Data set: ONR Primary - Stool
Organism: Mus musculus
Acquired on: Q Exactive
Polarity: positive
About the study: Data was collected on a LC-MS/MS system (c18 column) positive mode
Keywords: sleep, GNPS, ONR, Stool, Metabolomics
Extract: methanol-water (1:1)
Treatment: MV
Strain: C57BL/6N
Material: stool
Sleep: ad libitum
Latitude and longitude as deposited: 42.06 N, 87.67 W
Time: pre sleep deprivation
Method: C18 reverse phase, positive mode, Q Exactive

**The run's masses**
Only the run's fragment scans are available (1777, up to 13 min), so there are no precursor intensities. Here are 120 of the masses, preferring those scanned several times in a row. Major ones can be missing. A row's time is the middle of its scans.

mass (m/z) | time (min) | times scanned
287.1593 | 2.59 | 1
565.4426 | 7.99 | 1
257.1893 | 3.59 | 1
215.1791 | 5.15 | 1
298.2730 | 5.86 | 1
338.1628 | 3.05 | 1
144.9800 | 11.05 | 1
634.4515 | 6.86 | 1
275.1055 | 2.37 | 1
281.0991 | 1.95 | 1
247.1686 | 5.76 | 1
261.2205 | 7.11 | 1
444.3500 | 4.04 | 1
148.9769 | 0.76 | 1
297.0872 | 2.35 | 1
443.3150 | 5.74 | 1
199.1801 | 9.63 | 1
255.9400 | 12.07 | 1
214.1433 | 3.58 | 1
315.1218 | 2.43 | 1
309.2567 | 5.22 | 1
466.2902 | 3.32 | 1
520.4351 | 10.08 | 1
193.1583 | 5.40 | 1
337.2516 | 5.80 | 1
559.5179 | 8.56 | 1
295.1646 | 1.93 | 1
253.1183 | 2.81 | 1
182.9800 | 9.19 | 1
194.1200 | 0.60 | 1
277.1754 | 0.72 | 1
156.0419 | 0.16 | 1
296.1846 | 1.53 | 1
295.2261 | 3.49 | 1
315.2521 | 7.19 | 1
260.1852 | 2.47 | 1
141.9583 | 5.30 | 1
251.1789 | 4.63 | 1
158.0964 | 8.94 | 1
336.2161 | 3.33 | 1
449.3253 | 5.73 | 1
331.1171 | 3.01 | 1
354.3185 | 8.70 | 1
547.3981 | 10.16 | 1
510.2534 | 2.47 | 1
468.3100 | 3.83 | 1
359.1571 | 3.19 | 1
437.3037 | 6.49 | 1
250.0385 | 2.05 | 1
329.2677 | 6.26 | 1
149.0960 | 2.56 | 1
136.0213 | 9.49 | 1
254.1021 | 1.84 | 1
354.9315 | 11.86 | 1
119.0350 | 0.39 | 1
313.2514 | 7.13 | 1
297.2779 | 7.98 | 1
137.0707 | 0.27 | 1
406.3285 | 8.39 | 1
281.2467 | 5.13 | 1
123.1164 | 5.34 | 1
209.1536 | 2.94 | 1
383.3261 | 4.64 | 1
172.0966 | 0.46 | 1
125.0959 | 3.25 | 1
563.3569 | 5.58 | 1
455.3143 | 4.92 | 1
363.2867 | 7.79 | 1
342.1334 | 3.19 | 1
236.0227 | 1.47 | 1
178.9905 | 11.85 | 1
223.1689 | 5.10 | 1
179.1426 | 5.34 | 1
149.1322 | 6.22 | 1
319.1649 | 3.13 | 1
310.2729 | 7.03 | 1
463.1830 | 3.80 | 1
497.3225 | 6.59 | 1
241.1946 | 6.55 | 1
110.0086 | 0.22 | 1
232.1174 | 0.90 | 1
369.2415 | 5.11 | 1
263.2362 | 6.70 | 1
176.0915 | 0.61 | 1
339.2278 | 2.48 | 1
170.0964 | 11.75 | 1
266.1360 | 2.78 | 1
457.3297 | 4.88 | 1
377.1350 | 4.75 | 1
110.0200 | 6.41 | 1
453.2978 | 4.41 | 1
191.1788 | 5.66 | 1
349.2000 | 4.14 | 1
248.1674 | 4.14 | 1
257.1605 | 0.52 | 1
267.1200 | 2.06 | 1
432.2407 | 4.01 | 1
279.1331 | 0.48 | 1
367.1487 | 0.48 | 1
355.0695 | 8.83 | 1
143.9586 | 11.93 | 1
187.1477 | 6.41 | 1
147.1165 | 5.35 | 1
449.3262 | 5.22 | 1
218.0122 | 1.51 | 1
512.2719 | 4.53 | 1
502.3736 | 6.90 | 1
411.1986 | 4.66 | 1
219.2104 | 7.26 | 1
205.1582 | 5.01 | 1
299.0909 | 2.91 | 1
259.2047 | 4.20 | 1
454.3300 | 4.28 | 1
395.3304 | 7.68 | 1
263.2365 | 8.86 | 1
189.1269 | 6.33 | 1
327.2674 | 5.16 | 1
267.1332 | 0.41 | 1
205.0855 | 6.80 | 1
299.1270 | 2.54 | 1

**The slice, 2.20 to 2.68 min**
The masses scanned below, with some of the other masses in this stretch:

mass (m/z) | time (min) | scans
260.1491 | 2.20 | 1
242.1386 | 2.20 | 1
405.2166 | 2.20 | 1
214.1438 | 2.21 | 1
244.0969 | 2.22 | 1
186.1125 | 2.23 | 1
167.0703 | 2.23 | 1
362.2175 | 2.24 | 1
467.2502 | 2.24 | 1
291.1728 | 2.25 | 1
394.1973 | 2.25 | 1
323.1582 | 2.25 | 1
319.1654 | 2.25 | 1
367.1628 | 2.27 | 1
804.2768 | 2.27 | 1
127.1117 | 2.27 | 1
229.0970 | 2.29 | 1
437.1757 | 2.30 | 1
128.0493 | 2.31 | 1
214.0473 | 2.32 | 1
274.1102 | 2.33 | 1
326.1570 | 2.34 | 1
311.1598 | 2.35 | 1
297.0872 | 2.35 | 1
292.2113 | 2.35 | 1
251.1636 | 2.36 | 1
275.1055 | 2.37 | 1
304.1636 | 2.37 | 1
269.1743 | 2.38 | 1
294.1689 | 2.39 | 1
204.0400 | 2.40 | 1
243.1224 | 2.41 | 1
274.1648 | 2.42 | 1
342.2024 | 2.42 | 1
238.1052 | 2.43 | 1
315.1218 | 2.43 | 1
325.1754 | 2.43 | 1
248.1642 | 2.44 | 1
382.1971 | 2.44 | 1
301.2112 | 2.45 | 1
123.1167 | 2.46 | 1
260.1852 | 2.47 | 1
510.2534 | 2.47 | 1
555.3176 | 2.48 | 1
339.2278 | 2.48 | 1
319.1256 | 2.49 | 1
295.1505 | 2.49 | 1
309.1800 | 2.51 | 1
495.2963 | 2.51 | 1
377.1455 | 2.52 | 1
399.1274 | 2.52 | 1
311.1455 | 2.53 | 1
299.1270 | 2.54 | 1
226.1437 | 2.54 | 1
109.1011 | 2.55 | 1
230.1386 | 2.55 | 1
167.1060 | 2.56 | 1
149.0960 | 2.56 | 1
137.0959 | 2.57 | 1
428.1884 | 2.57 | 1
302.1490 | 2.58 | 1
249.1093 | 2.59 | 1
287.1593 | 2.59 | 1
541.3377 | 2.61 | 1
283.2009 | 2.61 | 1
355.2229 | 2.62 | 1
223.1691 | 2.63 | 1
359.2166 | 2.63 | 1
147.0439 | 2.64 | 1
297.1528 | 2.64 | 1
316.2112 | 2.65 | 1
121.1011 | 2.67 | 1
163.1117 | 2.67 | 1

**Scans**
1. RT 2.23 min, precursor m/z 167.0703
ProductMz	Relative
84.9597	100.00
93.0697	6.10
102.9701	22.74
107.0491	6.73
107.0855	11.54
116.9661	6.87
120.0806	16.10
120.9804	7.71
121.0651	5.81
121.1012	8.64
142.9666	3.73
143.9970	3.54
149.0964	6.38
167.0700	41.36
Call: Low-mass fragments fit 121.0651 C8H9O+, 107.0855 C8H11+, 107.0491 C7H7O+, 93.0697 C7H9+.

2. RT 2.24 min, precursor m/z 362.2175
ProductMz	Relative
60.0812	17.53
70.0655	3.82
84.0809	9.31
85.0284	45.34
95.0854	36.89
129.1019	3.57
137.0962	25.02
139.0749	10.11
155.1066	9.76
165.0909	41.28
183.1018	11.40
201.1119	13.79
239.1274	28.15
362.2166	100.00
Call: [M+H]+ of CAR 10:1;O3, C17H31NO7.
Peaks:
m/z 60.0812 C3H10N+
m/z 70.0655 C4H8N+
m/z 84.0809 C5H10N+
m/z 85.0284 C4H5O2+
m/z 95.0854 C7H11+
m/z 137.0962 C9H13O+
m/z 139.0749 C8H11O2+
m/z 155.1066 C9H15O2+
m/z 165.0909 C10H13O2+
m/z 183.1018 C10H15O3+
m/z 201.1119 C10H17O4+
m/z 362.2166 C17H32NO7+ (precursor)

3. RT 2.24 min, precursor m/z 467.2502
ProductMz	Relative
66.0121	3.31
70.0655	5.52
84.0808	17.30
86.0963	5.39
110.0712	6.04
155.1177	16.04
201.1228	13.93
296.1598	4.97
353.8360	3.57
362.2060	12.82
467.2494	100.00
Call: Best ion formula, uncertain: C22H35N4O7+. A better scan would help confirm this.
Peaks:
m/z 70.0655 C4H8N+
m/z 84.0808 C5H10N+
m/z 86.0963 C5H12N+
m/z 110.0712 C5H8N3+
m/z 155.1177 C8H15N2O+
m/z 201.1228 C9H17N2O3+
m/z 296.1598 C14H22N3O4+
m/z 362.2060 C19H28N3O4+
m/z 467.2494 C22H35N4O7+ (precursor)

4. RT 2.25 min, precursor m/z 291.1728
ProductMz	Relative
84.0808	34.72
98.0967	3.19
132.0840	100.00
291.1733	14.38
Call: Ion C13H27N2O3S+, likely [M+H]+ of C13H26N2O3S; structure open.
Peaks:
m/z 84.0808 C5H10N+
m/z 132.0840 C6H14NS+
m/z 291.1733 C13H27N2O3S+ (precursor)

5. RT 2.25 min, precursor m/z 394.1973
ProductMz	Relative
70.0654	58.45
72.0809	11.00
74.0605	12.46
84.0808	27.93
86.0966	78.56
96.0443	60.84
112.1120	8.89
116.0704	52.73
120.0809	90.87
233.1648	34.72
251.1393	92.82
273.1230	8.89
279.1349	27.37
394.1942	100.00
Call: Low-mass fragments fit 120.0809 C8H10N+, 116.0704 C5H10NO2+, 112.1120 C7H14N+, 96.0443 C5H6NO+, 86.0966 C5H12N+, 84.0808 C5H10N+, 74.0605 C3H8NO+, 72.0809 C4H10N+, 70.0654 C4H8N+. Candidate ion formulas, none certain: C19H28N3O6+, score 0.08.

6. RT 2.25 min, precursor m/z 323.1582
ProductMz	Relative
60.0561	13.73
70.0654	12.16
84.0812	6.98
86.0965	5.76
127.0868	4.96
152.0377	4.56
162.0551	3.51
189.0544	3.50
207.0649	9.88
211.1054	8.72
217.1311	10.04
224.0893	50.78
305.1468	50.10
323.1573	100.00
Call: Mass differences fit H2O to 305.1468. Low-mass fragments fit 127.0868 C6H11N2O+, 86.0965 C5H12N+, 84.0812 C5H10N+, 70.0654 C4H8N+.

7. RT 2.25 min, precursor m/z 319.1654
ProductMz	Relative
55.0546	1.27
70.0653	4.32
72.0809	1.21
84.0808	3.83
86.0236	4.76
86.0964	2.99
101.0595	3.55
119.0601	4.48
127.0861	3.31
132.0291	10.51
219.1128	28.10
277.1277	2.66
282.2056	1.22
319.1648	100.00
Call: Best ion formula, uncertain: C17H23N2O4+.
Peaks:
m/z 55.0546 C4H7+
m/z 70.0653 C4H8N+
m/z 72.0809 C4H10N+
m/z 84.0808 C5H10N+
m/z 86.0236 C3H4NO2+
m/z 86.0964 C5H12N+
m/z 101.0595 C5H9O2+
m/z 119.0601 C7H7N2+
m/z 127.0861 C6H11N2O+
m/z 132.0291 C4H6NO4+
m/z 219.1128 C12H15N2O2+
m/z 319.1648 C17H23N2O4+ (precursor)

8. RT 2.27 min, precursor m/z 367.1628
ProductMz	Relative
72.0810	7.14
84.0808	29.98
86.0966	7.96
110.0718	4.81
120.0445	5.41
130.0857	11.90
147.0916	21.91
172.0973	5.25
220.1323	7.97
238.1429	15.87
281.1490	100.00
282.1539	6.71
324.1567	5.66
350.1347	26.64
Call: Best ion formula, uncertain: C16H23N4O6+.
Peaks:
m/z 72.0810 C4H10N+
m/z 84.0808 C5H10N+
m/z 86.0966 C5H12N+
m/z 110.0718 C5H8N3+
m/z 120.0445 C7H6NO+
m/z 130.0857 C6H12NO2+
m/z 147.0916 C9H11N2+
m/z 172.0973 C8H14NO3+
m/z 220.1323 C13H18NO2+
m/z 238.1429 C13H20NO3+
m/z 281.1490 C14H21N2O4+ (loss of C2H2N2O2)
m/z 350.1347 C16H20N3O6+ (loss of NH3)

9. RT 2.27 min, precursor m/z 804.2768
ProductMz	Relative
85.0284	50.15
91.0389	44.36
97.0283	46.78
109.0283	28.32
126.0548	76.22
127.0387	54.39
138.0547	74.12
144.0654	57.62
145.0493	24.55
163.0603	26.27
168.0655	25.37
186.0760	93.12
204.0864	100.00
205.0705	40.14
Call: Low-mass fragments fit 168.0655 C8H10NO3+, 144.0654 C6H10NO3+, 138.0547 C7H8NO2+, 127.0387 C6H7O3+, 126.0548 C6H8NO2+, 109.0283 C6H5O2+, 97.0283 C5H5O2+, 91.0389 C3H7O3+, 85.0284 C4H5O2+.

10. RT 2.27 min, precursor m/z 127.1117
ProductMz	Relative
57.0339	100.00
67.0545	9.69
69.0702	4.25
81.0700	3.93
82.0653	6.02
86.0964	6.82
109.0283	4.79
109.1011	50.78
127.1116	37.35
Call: Ion C8H15O+, likely [M+H]+ of C8H14O; structure open.
Peaks:
m/z 57.0339 C3H5O+ (loss of C5H10)
m/z 67.0545 C5H7+ (loss of C3H8O)
m/z 69.0702 C5H9+ (loss of C3H6O)
m/z 109.1011 C8H13+ (loss of H2O)
m/z 127.1116 C8H15O+ (precursor)
Ranked candidates for C8H14O [M+H]+:
octenal, CCCCCC=CC=O, p=0.48
oct-6-en-3-one, CC=CCCC(=O)CC, p=0.07
5-methylhept-2-enal, CCC(C)CC=CC=O, p=0.03
not listed, p=0.42

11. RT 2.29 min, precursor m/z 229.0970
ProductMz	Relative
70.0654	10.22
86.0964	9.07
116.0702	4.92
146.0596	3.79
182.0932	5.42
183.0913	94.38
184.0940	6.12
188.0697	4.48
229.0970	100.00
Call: Best ion formula, uncertain: C13H13N2O2+.
Peaks:
m/z 70.0654 C4H8N+
m/z 146.0596 C9H8NO+ (loss of C4H5NO)
m/z 183.0913 C12H11N2+ (loss of CH2O2)
m/z 188.0697 C11H10NO2+ (loss of C2H3N)
m/z 229.0970 C13H13N2O2+ (precursor)
Ranked candidates for C13H12N2O2 [M+H]+:
CC1=NC(C(=O)O)Cc2c1[nH]c1ccccc21, p=0.32
not listed, p=0.68

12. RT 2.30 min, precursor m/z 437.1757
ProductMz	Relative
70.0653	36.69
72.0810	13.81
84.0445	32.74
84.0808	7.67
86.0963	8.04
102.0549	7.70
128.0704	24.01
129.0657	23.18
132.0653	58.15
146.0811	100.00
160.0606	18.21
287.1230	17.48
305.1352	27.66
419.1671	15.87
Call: Best ion formula, uncertain: C17H29N2O11+.
Peaks:
m/z 70.0653 C4H8N+
m/z 72.0810 C4H10N+
m/z 84.0445 C4H6NO+
m/z 84.0808 C5H10N+
m/z 86.0963 C5H12N+
m/z 102.0549 C4H8NO2+
m/z 128.0704 C6H10NO2+
m/z 129.0657 C5H9N2O2+
m/z 132.0653 C5H10NO3+
m/z 146.0811 C6H12NO3+
m/z 160.0606 C6H10NO4+
m/z 287.1230 C12H19N2O6+
m/z 305.1352 C12H21N2O7+
m/z 419.1671 C17H27N2O10+ (loss of H2O)

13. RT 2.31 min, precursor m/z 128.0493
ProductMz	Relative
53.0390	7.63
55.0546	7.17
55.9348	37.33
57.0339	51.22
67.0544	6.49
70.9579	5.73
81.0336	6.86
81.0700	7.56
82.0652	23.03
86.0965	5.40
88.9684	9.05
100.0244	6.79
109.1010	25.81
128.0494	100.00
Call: Best ion formula, uncertain: C9H6N+. This ion alone may not settle the call.

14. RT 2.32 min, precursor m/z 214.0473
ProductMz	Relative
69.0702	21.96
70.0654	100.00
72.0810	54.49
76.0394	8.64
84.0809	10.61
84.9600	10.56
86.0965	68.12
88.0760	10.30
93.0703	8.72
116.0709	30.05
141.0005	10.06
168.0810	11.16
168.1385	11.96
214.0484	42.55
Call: Best ion formula, uncertain: C10H9NNaO3+. This ion alone may not settle the call. Much of the strong signal is not assigned to this ion.

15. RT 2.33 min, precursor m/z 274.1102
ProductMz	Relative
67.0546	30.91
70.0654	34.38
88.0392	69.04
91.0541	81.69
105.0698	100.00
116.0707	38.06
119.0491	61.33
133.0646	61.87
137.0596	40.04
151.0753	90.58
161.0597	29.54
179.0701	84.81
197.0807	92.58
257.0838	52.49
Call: Best ion formula, uncertain: C12H20NO4S+.
Peaks:
m/z 67.0546 C5H7+
m/z 70.0654 C4H8N+
m/z 88.0392 C3H6NO2+
m/z 91.0541 C7H7+
m/z 105.0698 C8H9+
m/z 116.0707 C5H10NO2+
m/z 119.0491 C8H7O+
m/z 133.0646 C9H9O+
m/z 137.0596 C8H9O2+
m/z 151.0753 C9H11O2+
m/z 161.0597 C10H9O2+
m/z 179.0701 C10H11O3+
m/z 197.0807 C10H13O4+ (loss of C2H7NS)
m/z 257.0838 C12H17O4S+ (loss of NH3)

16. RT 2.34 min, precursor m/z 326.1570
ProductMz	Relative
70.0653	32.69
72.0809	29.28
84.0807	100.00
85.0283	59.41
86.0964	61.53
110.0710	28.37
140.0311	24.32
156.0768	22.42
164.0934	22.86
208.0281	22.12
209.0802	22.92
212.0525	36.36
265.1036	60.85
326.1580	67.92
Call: Low-mass fragments fit 110.0710 C5H8N3+, 86.0964 C5H12N+, 85.0283 C4H5O2+, 84.0807 C5H10N+, 72.0809 C4H10N+, 70.0653 C4H8N+.

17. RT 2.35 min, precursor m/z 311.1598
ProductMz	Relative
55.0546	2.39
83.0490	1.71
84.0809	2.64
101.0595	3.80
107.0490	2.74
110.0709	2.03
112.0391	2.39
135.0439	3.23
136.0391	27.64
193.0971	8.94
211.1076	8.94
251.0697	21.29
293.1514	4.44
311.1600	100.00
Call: Best ion formula, uncertain: C15H23N2O5+. A better scan would help confirm this.
Peaks:
m/z 55.0546 C4H7+
m/z 83.0490 C5H7O+
m/z 84.0809 C5H10N+
m/z 101.0595 C5H9O2+
m/z 107.0490 C7H7O+
m/z 112.0391 C5H6NO2+
m/z 135.0439 C8H7O2+
m/z 136.0391 C7H6NO2+
m/z 193.0971 C10H13N2O2+
m/z 211.1076 C10H15N2O3+
m/z 311.1600 C15H23N2O5+ (precursor)

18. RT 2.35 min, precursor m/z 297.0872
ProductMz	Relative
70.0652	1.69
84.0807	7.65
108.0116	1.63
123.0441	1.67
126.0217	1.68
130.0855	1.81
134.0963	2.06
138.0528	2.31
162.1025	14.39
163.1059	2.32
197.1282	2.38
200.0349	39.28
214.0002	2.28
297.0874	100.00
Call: Ion C11H18N2NaO4S+, likely [M+Na]+ of C11H18N2O4S; structure open. This ion alone may not settle the call.
Peaks:
m/z 70.0652 C4H8N+
m/z 84.0807 C5H10N+
m/z 108.0116 C2H6NO2S+
m/z 123.0441 C7H7O2+
m/z 126.0217 C2H8NO3S+
m/z 130.0855 C6H12NO2+
m/z 134.0963 C9H12N+
m/z 138.0528 C5H9NNaO2+
m/z 197.1282 C10H17N2O2+ (loss of CHNaO2S)
m/z 200.0349 C6H11NNaO3S+ (loss of C5H7NO)
m/z 297.0874 C11H18N2NaO4S+ (precursor)

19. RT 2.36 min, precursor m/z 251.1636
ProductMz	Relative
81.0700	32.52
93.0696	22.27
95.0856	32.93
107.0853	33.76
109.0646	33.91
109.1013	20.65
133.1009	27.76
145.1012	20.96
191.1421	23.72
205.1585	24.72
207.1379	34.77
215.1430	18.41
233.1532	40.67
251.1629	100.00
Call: Mass differences fit H2O to 233.1532, 2 H2O to 215.1430, CH2O2 to 205.1585, C2H4O2 to 191.1421. Low-mass fragments fit 145.1012 C11H13+, 133.1009 C10H13+, 109.1013 C8H13+, 109.0646 C7H9O+, 107.0853 C8H11+, 95.0856 C7H11+, 93.0696 C7H9+, 81.0700 C6H9+.

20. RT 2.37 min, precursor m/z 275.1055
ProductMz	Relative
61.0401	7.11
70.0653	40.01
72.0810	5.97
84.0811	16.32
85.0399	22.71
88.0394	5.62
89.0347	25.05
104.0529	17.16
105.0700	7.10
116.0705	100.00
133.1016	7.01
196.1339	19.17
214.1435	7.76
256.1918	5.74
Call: Comes out with scan 18, and the two masses fit one molecule, C11H18N2O4S, as [M+Na]+ there and [M+H]+ here. That would make the ion C11H19N2O4S+.
Peaks:
m/z 70.0653 C4H8N+
m/z 72.0810 C4H10N+
m/z 84.0811 C5H10N+
m/z 85.0399 C3H5N2O+
m/z 88.0394 C3H6NO2+
m/z 89.0347 C2H5N2O2+
m/z 104.0529 C4H10NS+
m/z 105.0700 C8H9+
m/z 116.0705 C5H10NO2+
m/z 133.1016 C10H13+
m/z 196.1339 C11H18NO2+ (loss of HNO2S)

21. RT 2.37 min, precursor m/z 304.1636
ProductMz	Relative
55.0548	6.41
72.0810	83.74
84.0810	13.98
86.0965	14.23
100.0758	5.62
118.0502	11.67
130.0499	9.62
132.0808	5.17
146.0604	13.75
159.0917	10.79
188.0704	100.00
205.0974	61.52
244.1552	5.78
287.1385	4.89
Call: Formula C16H21N3O3, ion [M+H]+. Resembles Val-trp (CC(C)C(N)C(=O)NC(Cc1c[nH]c2ccccc12)C(=O)O) but not peak for peak; possibly an isomer.
Peaks:
m/z 55.0548 C4H7+
m/z 72.0810 C4H10N+
m/z 84.0810 C5H10N+
m/z 86.0965 C5H12N+
m/z 132.0808 C9H10N+
m/z 146.0604 C9H8NO+
m/z 159.0917 C10H11N2+
m/z 188.0704 C11H10NO2+
m/z 205.0974 C11H13N2O2+ (loss of C5H9NO)
m/z 287.1385 C16H19N2O3+ (loss of NH3)

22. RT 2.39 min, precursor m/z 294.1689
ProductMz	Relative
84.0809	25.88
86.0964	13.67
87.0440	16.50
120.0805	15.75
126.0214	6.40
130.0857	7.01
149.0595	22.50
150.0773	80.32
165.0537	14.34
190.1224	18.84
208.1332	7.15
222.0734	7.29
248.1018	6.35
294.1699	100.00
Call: Best ion formula, uncertain: C16H24NO4+. A better scan would help confirm this.
Peaks:
m/z 84.0809 C5H10N+
m/z 86.0964 C5H12N+
m/z 87.0440 C4H7O2+
m/z 120.0805 C8H10N+
m/z 130.0857 C6H12NO2+
m/z 149.0595 C9H9O2+
m/z 165.0537 C9H9O3+
m/z 190.1224 C12H16NO+
m/z 208.1332 C12H18NO2+ (loss of C4H6O2)
m/z 294.1699 C16H24NO4+ (precursor)

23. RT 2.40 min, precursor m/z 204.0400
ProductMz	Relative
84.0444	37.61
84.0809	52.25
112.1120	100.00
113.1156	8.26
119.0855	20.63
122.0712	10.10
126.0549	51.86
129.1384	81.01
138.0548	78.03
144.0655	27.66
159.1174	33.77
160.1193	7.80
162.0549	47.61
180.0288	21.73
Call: Low-mass fragments fit 138.0548 C7H8NO2+, 126.0549 C6H8NO2+.

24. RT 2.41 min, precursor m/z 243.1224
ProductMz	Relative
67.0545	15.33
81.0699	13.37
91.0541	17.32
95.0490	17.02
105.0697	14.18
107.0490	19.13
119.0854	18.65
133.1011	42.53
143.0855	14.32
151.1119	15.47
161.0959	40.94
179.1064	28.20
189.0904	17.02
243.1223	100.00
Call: Mass differences fit 3 H2O to 189.0904, CH2O2 + H2O to 179.1064, C6H10O5 to 81.0699. Low-mass fragments fit 151.1119 C10H15O+, 133.1011 C10H13+, 119.0854 C9H11+, 107.0490 C7H7O+, 105.0697 C8H9+, 95.0490 C6H7O+, 91.0541 C7H7+, 81.0699 C6H9+, 67.0545 C5H7+.

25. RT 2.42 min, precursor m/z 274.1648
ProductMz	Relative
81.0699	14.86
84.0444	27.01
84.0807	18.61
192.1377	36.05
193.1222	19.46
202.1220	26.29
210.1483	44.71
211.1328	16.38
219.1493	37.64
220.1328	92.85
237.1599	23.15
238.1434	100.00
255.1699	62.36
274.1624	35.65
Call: Ion C13H24NO5+, likely [M+H]+ of C13H23NO5; structure open.
Peaks:
m/z 81.0699 C6H9+
m/z 84.0444 C4H6NO+
m/z 84.0807 C5H10N+
m/z 192.1377 C12H18NO+
m/z 193.1222 C12H17O2+
m/z 202.1220 C13H16NO+
m/z 210.1483 C12H20NO2+ (loss of CH2O2 + H2O)
m/z 211.1328 C12H19O3+ (loss of CH5NO2)
m/z 220.1328 C13H18NO2+ (loss of 3 H2O)
m/z 238.1434 C13H20NO3+ (loss of 2 H2O)
m/z 274.1624 C13H24NO5+ (precursor)

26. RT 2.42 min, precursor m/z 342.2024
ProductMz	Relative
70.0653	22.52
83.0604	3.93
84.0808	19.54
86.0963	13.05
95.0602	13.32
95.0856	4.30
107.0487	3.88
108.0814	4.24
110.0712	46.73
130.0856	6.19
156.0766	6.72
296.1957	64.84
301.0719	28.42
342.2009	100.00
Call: Best ion formula, uncertain: C16H28N3O5+. A better scan would help confirm this.
Peaks:
m/z 70.0653 C4H8N+
m/z 83.0604 C4H7N2+
m/z 84.0808 C5H10N+
m/z 86.0963 C5H12N+
m/z 95.0602 C5H7N2+
m/z 95.0856 C7H11+
m/z 107.0487 C7H7O+
m/z 108.0814 C7H10N+
m/z 110.0712 C5H8N3+
m/z 130.0856 C6H12NO2+
m/z 156.0766 C6H10N3O2+
m/z 296.1957 C15H26N3O3+ (loss of CH2O2)
m/z 342.2009 C16H28N3O5+ (precursor)

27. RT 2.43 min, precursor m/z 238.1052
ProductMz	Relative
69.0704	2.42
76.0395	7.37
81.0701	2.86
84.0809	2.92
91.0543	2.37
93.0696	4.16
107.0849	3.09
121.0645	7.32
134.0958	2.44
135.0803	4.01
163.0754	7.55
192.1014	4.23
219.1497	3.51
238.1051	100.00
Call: Ion C10H17NNaO4+, likely [M+Na]+ of C10H17NO4; structure open. This ion alone may not settle the call.
Peaks:
m/z 69.0704 C5H9+
m/z 76.0395 C2H6NO2+
m/z 81.0701 C6H9+
m/z 84.0809 C5H10N+
m/z 91.0543 C7H7+
m/z 93.0696 C7H9+
m/z 107.0849 C8H11+
m/z 121.0645 C8H9O+
m/z 134.0958 C9H12N+
m/z 135.0803 C9H11O+
m/z 163.0754 C10H11O2+
m/z 238.1051 C10H17NNaO4+ (precursor)

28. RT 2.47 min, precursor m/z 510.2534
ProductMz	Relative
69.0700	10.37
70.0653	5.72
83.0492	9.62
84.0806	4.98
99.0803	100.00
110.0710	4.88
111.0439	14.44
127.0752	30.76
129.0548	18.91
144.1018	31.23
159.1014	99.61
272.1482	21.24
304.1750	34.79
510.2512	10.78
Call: Candidate ion formulas, none certain: C22H40NO12+, score 0.88. Under C22H40NO12+: assigned ions: 304.1750 C14H26NO6+, 272.1482 C13H22NO5+, 159.1014 C8H15O3+, 129.0548 C6H9O3+, 127.0752 C7H11O2+, 111.0439 C6H7O2+, 99.0803 C6H11O+, 83.0492 C5H7O+, 69.0700 C5H9+.

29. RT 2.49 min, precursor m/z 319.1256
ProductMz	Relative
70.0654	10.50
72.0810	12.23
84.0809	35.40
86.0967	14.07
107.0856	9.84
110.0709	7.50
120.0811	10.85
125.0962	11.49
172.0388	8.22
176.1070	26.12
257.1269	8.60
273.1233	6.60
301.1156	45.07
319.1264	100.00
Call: Mass differences fit H2O to 301.1156. Candidate ion formulas, none certain: C17H17F2N2O2+, score 0.61; C14H20N2NaO5+, score 0.25. The first would be C17H16F2N2O2 as [M+H]+. Under C17H17F2N2O2+: fragment formulas: 301.1156 C17H15F2N2O+, 257.1269 C15H17N2O2+, 172.0388 C10H6NO2+, 125.0962 C8H13O+, 86.0967 C5H12N+, 84.0809 C5H10N+, 72.0810 C4H10N+, 70.0654 C4H8N+.

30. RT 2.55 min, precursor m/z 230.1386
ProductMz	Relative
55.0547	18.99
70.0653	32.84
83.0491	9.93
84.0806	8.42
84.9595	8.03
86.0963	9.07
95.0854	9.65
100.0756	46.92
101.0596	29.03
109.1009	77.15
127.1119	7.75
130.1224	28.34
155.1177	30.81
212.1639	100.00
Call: Best ion formula, uncertain: C11H20NO4+. A better scan would help confirm this.
Peaks:
m/z 55.0547 C4H7+
m/z 70.0653 C4H8N+
m/z 83.0491 C5H7O+
m/z 84.0806 C5H10N+
m/z 86.0963 C5H12N+
m/z 95.0854 C7H11+
m/z 100.0756 C5H10NO+
m/z 101.0596 C5H9O2+
m/z 109.1009 C8H13+
m/z 127.1119 C8H15O+
m/z 130.1224 C7H16NO+

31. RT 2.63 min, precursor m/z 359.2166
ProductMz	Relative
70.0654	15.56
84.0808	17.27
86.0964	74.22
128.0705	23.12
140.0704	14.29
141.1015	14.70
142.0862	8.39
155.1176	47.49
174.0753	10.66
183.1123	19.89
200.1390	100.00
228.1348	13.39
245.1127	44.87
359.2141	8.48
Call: Ion C17H31N2O6+, likely [M+H]+ of C17H30N2O6; structure open. A better scan would help confirm this.
Peaks:
m/z 70.0654 C4H8N+
m/z 84.0808 C5H10N+
m/z 86.0964 C5H12N+
m/z 128.0705 C6H10NO2+
m/z 140.0704 C7H10NO2+
m/z 141.1015 C7H13N2O+
m/z 142.0862 C7H12NO2+
m/z 155.1176 C8H15N2O+
m/z 174.0753 C7H12NO4+
m/z 183.1123 C9H15N2O2+
m/z 245.1127 C10H17N2O5+
m/z 359.2141 C17H31N2O6+ (precursor)

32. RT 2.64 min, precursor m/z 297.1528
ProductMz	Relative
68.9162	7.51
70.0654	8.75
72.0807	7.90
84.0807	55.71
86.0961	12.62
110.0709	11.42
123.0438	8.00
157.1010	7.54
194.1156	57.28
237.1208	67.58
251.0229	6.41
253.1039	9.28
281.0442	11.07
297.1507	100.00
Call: Low-mass fragments fit 123.0438 C7H7O2+, 110.0709 C5H8N3+, 86.0961 C5H12N+, 84.0807 C5H10N+, 72.0807 C4H10N+, 70.0654 C4H8N+.

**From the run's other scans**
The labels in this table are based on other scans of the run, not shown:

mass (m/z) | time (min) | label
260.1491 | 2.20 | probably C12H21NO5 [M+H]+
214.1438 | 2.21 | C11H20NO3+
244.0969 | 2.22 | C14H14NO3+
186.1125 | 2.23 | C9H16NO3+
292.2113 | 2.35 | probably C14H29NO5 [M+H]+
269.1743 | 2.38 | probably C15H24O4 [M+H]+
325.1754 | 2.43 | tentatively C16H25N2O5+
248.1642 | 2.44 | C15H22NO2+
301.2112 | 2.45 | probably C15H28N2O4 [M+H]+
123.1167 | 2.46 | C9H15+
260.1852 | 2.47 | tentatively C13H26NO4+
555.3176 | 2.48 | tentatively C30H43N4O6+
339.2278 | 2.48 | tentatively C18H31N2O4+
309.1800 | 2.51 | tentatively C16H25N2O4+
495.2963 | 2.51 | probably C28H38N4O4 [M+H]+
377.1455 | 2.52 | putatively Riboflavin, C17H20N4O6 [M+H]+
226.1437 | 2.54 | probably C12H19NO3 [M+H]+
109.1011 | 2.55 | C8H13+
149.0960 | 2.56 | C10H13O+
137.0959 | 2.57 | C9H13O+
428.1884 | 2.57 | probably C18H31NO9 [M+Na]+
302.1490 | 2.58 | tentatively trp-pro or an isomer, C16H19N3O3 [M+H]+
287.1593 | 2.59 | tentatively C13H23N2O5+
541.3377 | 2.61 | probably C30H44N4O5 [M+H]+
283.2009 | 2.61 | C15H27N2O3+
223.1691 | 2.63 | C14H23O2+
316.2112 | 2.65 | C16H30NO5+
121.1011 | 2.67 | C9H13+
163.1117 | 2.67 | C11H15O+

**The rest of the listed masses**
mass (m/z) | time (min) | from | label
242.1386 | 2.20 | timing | probably [M+H-H2O]+ of the molecule that gives 260.1491 (C12H21NO5)
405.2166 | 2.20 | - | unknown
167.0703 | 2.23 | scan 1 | unknown
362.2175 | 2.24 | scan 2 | CAR 10:1;O3, C17H31NO7 [M+H]+
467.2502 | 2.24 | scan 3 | tentatively C22H35N4O7+
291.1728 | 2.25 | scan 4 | probably C13H26N2O3S [M+H]+
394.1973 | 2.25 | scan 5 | unknown
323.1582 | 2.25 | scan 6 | unknown
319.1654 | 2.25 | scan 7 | tentatively C17H23N2O4+
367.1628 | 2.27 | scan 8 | tentatively C16H23N4O6+
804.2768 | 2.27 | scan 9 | unknown
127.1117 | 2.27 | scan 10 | probably C8H14O [M+H]+
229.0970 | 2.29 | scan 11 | tentatively C13H13N2O2+
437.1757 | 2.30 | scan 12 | tentatively C17H29N2O11+
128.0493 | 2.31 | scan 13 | tentatively C9H6N+
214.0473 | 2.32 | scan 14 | tentatively C10H9NNaO3+ (the spectrum may be mixed)
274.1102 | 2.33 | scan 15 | tentatively C12H20NO4S+
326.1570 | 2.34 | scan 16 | unknown
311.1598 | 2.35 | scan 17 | tentatively C15H23N2O5+
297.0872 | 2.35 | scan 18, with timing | probably [M+Na]+ of the molecule that gives 275.1055 (C11H18N2O4S)
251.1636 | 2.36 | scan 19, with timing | probably [M+H-H2O]+ of the molecule that gives 269.1743 (C15H24O4)
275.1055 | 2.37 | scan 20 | probably C11H18N2O4S [M+H]+
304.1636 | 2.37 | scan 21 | tentatively Val-trp or an isomer, C16H21N3O3 [M+H]+
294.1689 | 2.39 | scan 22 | tentatively C16H24NO4+
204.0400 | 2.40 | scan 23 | unknown
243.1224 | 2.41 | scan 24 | unknown
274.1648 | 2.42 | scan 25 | probably C13H23NO5 [M+H]+
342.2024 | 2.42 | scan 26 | tentatively C16H28N3O5+
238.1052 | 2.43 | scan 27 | probably C10H17NO4 [M+Na]+
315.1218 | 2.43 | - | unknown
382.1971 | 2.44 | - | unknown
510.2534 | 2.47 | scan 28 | unknown
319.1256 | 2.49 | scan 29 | unknown
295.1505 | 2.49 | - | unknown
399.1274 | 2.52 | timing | probably [M+Na]+ of the molecule that gives 377.1455 (putatively Riboflavin)
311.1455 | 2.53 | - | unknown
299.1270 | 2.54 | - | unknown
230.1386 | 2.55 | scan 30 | tentatively C11H20NO4+
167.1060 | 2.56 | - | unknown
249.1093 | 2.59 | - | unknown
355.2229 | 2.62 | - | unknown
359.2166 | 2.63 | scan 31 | probably C17H30N2O6 [M+H]+
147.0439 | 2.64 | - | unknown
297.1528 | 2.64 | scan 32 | unknown

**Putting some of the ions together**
- At 2.20 min, 2 masses probably come from one molecule, C12H21NO5: 260.1491 [M+H]+ and 242.1386 [M+H-H2O]+.
- At 2.37 min, 2 masses probably come from one molecule, C11H18N2O4S: 275.1055 [M+H]+ and 297.0872 [M+Na]+.
- At 2.38 min, 2 masses probably come from one molecule, C15H24O4: 269.1743 [M+H]+ and 251.1636 [M+H-H2O]+.
- At 2.52 min, 2 masses probably come from one molecule, putatively Riboflavin (C17H20N4O6): 377.1455 [M+H]+ and 399.1274 [M+Na]+.